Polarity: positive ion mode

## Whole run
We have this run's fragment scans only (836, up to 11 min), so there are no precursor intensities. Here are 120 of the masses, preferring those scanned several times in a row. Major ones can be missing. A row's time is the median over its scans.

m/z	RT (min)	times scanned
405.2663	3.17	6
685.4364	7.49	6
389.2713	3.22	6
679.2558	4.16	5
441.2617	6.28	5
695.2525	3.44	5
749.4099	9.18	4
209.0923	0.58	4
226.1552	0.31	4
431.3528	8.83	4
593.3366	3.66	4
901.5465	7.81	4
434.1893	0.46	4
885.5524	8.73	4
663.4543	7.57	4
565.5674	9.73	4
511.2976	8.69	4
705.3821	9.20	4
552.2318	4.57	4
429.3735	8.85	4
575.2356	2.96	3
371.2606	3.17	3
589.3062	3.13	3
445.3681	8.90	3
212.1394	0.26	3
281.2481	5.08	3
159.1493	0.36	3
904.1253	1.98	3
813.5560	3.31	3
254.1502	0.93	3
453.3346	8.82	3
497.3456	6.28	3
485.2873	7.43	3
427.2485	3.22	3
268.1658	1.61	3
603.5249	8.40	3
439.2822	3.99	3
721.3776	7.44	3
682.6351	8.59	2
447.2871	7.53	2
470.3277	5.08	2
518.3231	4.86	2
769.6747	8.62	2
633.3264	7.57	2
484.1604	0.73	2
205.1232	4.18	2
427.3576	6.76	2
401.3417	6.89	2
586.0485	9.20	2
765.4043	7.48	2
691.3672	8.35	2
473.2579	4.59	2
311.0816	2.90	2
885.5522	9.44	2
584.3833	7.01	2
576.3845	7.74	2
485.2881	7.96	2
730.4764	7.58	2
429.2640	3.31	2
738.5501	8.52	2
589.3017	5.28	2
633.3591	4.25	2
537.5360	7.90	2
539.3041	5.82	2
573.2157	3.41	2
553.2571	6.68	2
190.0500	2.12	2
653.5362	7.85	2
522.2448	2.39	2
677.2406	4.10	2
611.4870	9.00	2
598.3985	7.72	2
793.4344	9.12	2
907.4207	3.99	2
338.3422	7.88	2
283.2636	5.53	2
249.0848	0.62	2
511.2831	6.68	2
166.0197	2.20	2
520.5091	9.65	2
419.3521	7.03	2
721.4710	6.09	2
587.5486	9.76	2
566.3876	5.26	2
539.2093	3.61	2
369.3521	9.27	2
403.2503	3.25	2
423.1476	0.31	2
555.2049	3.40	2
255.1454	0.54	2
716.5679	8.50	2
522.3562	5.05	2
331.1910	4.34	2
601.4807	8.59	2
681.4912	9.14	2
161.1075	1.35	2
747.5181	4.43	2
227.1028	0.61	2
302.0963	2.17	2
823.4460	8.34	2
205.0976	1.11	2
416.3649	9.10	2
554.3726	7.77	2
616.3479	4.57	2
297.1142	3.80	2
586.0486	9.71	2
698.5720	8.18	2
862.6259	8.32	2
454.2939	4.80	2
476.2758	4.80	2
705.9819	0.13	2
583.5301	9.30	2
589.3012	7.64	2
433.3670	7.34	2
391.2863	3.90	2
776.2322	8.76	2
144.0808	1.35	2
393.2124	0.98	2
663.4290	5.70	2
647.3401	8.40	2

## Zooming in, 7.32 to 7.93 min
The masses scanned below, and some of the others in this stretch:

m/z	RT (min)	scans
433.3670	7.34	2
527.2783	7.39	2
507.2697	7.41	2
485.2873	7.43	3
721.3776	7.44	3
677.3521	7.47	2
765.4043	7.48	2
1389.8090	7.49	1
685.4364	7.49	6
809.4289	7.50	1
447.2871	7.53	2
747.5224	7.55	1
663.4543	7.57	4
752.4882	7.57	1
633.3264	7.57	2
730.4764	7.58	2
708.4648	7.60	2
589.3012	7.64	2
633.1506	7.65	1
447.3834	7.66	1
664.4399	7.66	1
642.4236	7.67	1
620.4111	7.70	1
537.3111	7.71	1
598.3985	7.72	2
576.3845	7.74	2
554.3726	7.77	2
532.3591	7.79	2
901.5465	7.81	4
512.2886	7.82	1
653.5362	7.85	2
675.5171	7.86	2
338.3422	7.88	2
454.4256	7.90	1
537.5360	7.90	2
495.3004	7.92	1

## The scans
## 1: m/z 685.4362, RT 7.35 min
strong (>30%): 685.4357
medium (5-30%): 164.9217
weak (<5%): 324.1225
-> The ion is C42H63NaO4P+. Another ion of the same compound would help confirm this.

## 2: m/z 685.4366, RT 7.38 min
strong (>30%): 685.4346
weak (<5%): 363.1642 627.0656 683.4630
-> Tentative composition C42H63NaO4P+. Another ion of the same compound would help confirm this.

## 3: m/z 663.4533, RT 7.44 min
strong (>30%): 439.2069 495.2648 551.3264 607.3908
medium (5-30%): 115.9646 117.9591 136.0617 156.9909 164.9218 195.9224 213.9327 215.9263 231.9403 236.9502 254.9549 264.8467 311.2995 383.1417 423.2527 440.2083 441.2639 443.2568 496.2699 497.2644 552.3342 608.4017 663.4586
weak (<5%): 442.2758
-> [M+H]+ of C42H63O4P, probably Tris(2,4-di-tert-butylphenyl)phosphate, CC(C)(C)c1ccc(OP(=O)(Oc2ccc(C(C)(C)C)cc2C(C)(C)C)Oc2ccc(C(C)(C)C)cc2C(C)(C)C)c(C(C)(C)C)c1. Class: Organic phosphoric acids and derivatives.
Annotated peaks:
  383.1417 C22H24O4P+
  439.2069 C26H32O4P+
  495.2648 C30H40O4P+
  551.3264 C34H48O4P+
  552.3342 C34H49O4P+•
  607.3908 C38H56O4P+
  608.4017 C38H57O4P+•
  663.4586 precursor
Possible structures for C42H63O4P [M+H]+ (probability):
  Tris(2,4-di-tert-butylphenyl)phosphate, CC(C)(C)c1ccc(OP(=O)(Oc2ccc(C(C)(C)C)cc2C(C)(C)C)Oc2ccc(C(C)(C)C)cc2C(C)(C)C)c(C(C)(C)C)c1: 0.80
  not listed: 0.20

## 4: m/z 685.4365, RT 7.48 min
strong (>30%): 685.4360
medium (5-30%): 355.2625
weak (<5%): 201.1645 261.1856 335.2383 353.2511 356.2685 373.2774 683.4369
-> Appears at about the same time as scan 3, and the two masses fit one molecule, C42H63O4P, as [M+H]+ there and [M+Na]+ here. That would make the ion C42H63NaO4P+.

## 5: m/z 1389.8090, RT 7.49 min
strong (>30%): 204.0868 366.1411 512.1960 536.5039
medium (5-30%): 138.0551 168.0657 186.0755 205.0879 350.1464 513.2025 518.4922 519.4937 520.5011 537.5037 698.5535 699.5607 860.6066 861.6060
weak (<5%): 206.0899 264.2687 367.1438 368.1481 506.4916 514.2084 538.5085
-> [M+H]+ of C66H120N2O28; a weak lead is Fuc-GA1 t18:0/16:1, CCCCCCC=CCCCCCCCC(=O)NC(COC1OC(CO)C(OC2OC(CO)C(OC3OC(CO)C(O)C(OC4OC(CO)C(O)C(O)C4OC4OC(C)C(O)C(O)C4O)C3NC(C)=O)C(O)C2O)C(O)C1O)C(O)C(O)CCCCCCCCCCCCCC or something close to it. Class: Sphingolipids.
Annotated peaks:
  138.0551 C7H8NO2+
  168.0657 C8H10NO3+
  186.0755 C8H12NO4+
  204.0868 C8H14NO5+
  264.2687 C18H34N+
  350.1464 C14H24NO9+
  366.1411 C14H24NO10+
  518.4922 C34H64NO2+
Possible structures for C66H120N2O28 [M+H]+ (probability):
  Fuc-GA1 t18:0/16:1, CCCCCCC=CCCCCCCCC(=O)NC(COC1OC(CO)C(OC2OC(CO)C(OC3OC(CO)C(O)C(OC4OC(CO)C(O)C(O)C4OC4OC(C)C(O)C(O)C4O)C3NC(C)=O)C(O)C2O)C(O)C1O)C(O)C(O)CCCCCCCCCCCCCC: 0.15
  not listed: 0.85

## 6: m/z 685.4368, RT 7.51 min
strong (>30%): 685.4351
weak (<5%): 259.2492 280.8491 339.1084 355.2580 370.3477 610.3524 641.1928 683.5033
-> Elutes with scan 3, and the two masses fit one molecule, C42H63O4P, as [M+H]+ there and [M+Na]+ here. The ion is then C42H63NaO4P+.

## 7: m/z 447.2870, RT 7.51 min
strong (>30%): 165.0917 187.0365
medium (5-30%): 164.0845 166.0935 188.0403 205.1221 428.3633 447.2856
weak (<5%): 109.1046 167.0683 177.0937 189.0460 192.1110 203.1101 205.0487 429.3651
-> Tentative composition C28H40NaO3+. A better scan would help confirm this.
Annotated peaks:
  165.0917 C10H13O2+
  167.0683 C7H12NaO3+
  187.0365 C9H8NaO3+
  205.1221 C13H17O2+
  447.2856 precursor

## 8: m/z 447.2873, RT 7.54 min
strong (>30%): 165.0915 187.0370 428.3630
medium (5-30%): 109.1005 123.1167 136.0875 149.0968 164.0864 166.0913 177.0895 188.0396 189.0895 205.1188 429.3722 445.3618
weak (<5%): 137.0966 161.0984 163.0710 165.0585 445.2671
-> Likely formula C28H40O3 ([M+Na]+, ion C28H40NaO3+).
Annotated peaks:
  109.1005 C8H13+
  123.1167 C9H15+
  137.0966 C9H13O+
  149.0968 C10H13O+
  165.0915 C10H13O2+
  177.0895 C9H14NaO2+
  187.0370 C9H8NaO3+
  189.0895 C10H14NaO2+

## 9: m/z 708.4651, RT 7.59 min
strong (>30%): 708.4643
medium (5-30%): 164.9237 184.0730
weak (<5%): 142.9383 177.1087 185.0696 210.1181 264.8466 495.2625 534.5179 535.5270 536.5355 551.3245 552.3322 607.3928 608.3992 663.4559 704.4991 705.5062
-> The ion is best explained as C39H67NO8P+.
Annotated peaks:
  184.0730 C5H15NO4P+
  185.0696 C8H11NO4+•
  607.3928 C38H56O4P+
  708.4643 precursor

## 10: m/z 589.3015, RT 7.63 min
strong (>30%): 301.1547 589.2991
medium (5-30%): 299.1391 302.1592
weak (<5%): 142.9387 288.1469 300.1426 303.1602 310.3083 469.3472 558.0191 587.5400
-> Likely formula C33H40N4O6 ([M+H]+, ion C33H41N4O6+). Class: Tetrapyrroles and derivatives.
Annotated peaks:
  299.1391 C17H19N2O3+
  301.1547 C17H21N2O3+
  589.2991 precursor
Possible structures for C33H40N4O6 [M+H]+ (probability):
  CCC1=C(C)C(=Cc2[nH]c(Cc3[nH]c(C=C4NC(=O)C(CC)=C4C)c(C)c3CCC(=O)O)c(CCC(=O)O)c2C)NC1=O: 0.25
  CCC1=C(C)C(=Cc2[nH]c(Cc3[nH]c(C=C4NC(=O)C(C)=C4CC)c(C)c3CCC(=O)O)c(CCC(=O)O)c2C)NC1=O: 0.20
  CCC1=C(C)C(=O)N=C1Cc1[nH]c(Cc2[nH]c(CC3=NC(=O)C(C)=C3CC)c(C)c2CCC(=O)O)c(CCC(=O)O)c1C: 0.06
  CCC1=C(C)C(=O)NC1=Cc1[nH]c(Cc2[nH]c(CC3=NC(=O)C(C)=C3CC)c(CCC(=O)O)c2C)c(C)c1CCC(=O)O: 0.04
  not listed: 0.45

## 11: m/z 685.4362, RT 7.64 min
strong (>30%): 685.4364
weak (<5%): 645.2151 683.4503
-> This mass peaks at the same time as that of scan 3, and the two masses fit one molecule, C42H63O4P, as [M+H]+ there and [M+Na]+ here. That would make the ion C42H63NaO4P+.

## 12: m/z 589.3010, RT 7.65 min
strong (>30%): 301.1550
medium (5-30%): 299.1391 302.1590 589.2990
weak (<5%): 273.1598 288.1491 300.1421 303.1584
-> Likely formula C33H40N4O6 ([M+H]+, ion C33H41N4O6+).
Annotated peaks:
  299.1391 C17H19N2O3+
  301.1550 C17H21N2O3+
  589.2990 precursor
Possible structures for C33H40N4O6 [M+H]+ (probability):
  CCC1=C(C)C(=Cc2[nH]c(Cc3[nH]c(C=C4NC(=O)C(CC)=C4C)c(C)c3CCC(=O)O)c(CCC(=O)O)c2C)NC1=O: 0.25
  CCC1=C(C)C(=Cc2[nH]c(Cc3[nH]c(C=C4NC(=O)C(C)=C4CC)c(C)c3CCC(=O)O)c(CCC(=O)O)c2C)NC1=O: 0.20
  CCC1=C(C)C(=O)N=C1Cc1[nH]c(Cc2[nH]c(CC3=NC(=O)C(C)=C3CC)c(C)c2CCC(=O)O)c(CCC(=O)O)c1C: 0.06
  CCC1=C(C)C(=O)NC1=Cc1[nH]c(Cc2[nH]c(CC3=NC(=O)C(C)=C3CC)c(CCC(=O)O)c2C)c(C)c1CCC(=O)O: 0.04
  not listed: 0.45

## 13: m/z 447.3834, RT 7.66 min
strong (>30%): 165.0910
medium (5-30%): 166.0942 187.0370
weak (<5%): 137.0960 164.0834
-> Tentative composition C29H51O3+. Another ion of the same compound would help confirm this.
Annotated peaks:
  137.0960 C9H13O+
  165.0910 C10H13O2+

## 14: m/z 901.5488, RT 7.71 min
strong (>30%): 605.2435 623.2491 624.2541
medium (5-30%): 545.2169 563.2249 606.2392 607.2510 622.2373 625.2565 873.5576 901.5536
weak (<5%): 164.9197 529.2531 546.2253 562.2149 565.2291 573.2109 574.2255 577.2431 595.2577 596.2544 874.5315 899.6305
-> [M+H]+ of C55H72N4O7; a weak lead is C=CC1=C(C)C2=NC1=CC1=NC(=C(CC)C1=CO)C=c1[nH]c3c(c1C)C(=O)C(O)(C(=O)OC)C=3C1=NC(=C2)C(C)C1CCC(=O)OCC=C(C)CCCC(C)CCCC(C)CCCC(C)C or something close to it.
Annotated peaks:
  595.2577 C34H35N4O6+
  605.2435 C35H33N4O6+
  606.2392 C36H34N2O7+•
  623.2491 C35H35N4O7+
  873.5576 C54H73N4O6+
  901.5536 precursor

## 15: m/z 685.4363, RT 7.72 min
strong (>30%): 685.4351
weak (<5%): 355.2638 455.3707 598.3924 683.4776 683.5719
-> This mass peaks at the same time as that of scan 3, and together they fit one molecule, C42H63O4P, as [M+H]+ there and [M+Na]+ here. So this ion is probably C42H63NaO4P+.

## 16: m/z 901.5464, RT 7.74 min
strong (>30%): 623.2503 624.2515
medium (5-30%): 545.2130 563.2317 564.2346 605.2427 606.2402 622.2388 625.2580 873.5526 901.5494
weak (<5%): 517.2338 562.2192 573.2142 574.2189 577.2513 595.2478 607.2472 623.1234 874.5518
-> [M+H]+ of C55H72N4O7; a weak lead is C=CC1=C(C)C2=NC1=CC1=NC(=C(CC)C1=CO)C=c1[nH]c3c(c1C)C(=O)C(O)(C(=O)OC)C=3C1=NC(=C2)C(C)C1CCC(=O)OCC=C(C)CCCC(C)CCCC(C)CCCC(C)C or something close to it.
Annotated peaks:
  563.2317 C33H31N4O5+
  605.2427 C35H33N4O6+
  606.2402 C36H34N2O7+•
  623.2503 C35H35N4O7+
  873.5526 C54H73N4O6+
  901.5494 precursor

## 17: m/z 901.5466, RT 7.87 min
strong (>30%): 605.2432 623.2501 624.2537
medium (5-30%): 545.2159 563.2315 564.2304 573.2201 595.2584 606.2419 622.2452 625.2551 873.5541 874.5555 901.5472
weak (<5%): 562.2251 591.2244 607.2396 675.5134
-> [M+H]+ of C55H72N4O7; a weak lead is C=CC1=C(C)C2=NC1=CC1=NC(=C(CC)C1=CO)C=c1[nH]c3c(c1C)C(=O)C(O)(C(=O)OC)C=3C1=NC(=C2)C(C)C1CCC(=O)OCC=C(C)CCCC(C)CCCC(C)CCCC(C)C or something close to it.
Annotated peaks:
  563.2315 C33H31N4O5+
  595.2584 C34H35N4O6+
  605.2432 C35H33N4O6+
  622.2452 C35H34N4O7+•
  623.2501 C35H35N4O7+
  873.5541 C54H73N4O6+
  901.5472 precursor

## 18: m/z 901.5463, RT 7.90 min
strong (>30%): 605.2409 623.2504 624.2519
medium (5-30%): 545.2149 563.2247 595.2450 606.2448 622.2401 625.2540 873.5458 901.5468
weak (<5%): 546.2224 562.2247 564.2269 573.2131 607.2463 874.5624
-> [M+H]+ of C55H72N4O7; a weak lead is C=CC1=C(C)C2=NC1=CC1=NC(=C(CC)C1=CO)C=c1[nH]c3c(c1C)C(=O)C(O)(C(=O)OC)C=3C1=NC(=C2)C(C)C1CCC(=O)OCC=C(C)CCCC(C)CCCC(C)CCCC(C)C or something close to it.
Annotated peaks:
  573.2131 C34H29N4O5+
  595.2450 C35H35N2O7+
  605.2409 C35H33N4O6+
  623.2504 C35H35N4O7+
  901.5468 precursor

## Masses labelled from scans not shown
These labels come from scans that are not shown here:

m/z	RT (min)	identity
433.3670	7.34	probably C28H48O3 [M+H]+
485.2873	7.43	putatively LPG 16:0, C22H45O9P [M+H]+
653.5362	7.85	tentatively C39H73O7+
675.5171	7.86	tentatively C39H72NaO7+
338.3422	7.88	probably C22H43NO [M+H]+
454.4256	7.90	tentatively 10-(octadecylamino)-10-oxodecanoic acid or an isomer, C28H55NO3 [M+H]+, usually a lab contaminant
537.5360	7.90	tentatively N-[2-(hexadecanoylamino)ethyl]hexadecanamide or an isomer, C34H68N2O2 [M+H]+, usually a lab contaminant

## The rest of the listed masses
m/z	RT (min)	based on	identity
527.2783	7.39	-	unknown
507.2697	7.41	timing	probably [M+Na]+ of the molecule that gives 485.2873 (putatively LPG 16:0)
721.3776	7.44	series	likely a PEG-type polymer or detergent, one of a series 44.026 Da apart in neutral mass
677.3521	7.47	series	likely a PEG-type polymer or detergent, one of a series 44.026 Da apart in neutral mass
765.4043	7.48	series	likely a PEG-type polymer or detergent, one of a series 44.026 Da apart in neutral mass
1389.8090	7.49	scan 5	tentatively Fuc-GA1 t18:0/16:1 or an isomer, C66H120N2O28 [M+H]+
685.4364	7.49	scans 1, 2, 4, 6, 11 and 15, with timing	probably [M+Na]+ of the molecule that gives 663.4543 (likely Tris(2,4-di-tert-butylphenyl)phosphate), usually a lab contaminant
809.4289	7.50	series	likely a PEG-type polymer or detergent, one of a series 44.026 Da apart in neutral mass
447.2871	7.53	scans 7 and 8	probably C28H40O3 [M+Na]+
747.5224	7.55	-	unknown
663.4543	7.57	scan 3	likely Tris(2,4-di-tert-butylphenyl)phosphate, C42H63O4P [M+H]+, usually a lab contaminant
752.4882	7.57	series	likely a PEG-type polymer or detergent, one of a series 44.026 Da apart in neutral mass
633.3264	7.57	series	likely a PEG-type polymer or detergent, one of a series 44.026 Da apart in neutral mass
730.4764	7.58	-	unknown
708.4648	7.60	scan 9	C39H67NO8P+, in a PEG-type series, so probably a contaminant
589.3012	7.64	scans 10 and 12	probably C33H40N4O6 [M+H]+
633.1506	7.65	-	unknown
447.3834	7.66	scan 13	tentatively C29H51O3+
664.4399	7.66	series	likely a PEG-type polymer or detergent, one of a series 44.026 Da apart in neutral mass
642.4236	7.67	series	likely a PEG-type polymer or detergent, one of a series 44.026 Da apart in neutral mass
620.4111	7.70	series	likely a PEG-type polymer or detergent, one of a series 44.026 Da apart in neutral mass
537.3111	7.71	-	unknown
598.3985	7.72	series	likely a PEG-type polymer or detergent, one of a series 44.026 Da apart in neutral mass
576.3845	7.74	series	likely a PEG-type polymer or detergent, one of a series 44.026 Da apart in neutral mass
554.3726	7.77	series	likely a PEG-type polymer or detergent, one of a series 44.026 Da apart in neutral mass
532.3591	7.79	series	likely a PEG-type polymer or detergent, one of a series 44.026 Da apart in neutral mass
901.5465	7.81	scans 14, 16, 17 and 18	tentatively C=CC1=C(C)C2=NC1=CC1=NC(=C(CC)C1=CO)C=c1[nH]c3c(c1C)C(=O)C(O)(C(=O)OC)C=3C1=NC(=C2)C(C)C1CCC(=O)OCC=C(C)CCCC(C)CCCC(C)CCCC(C)C or an isomer, C55H72N4O7 [M+H]+
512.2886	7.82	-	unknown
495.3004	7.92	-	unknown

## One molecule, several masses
- At 7.43 min, 2 masses probably come from one molecule, putatively LPG 16:0 (C22H45O9P): 485.2873 [M+H]+ and 507.2697 [M+Na]+.
- At 7.57 min, 2 masses probably come from one molecule, likely Tris(2,4-di-tert-butylphenyl)phosphate (C42H63O4P), usually a lab contaminant: 663.4543 [M+H]+ and 685.4364 [M+Na]+.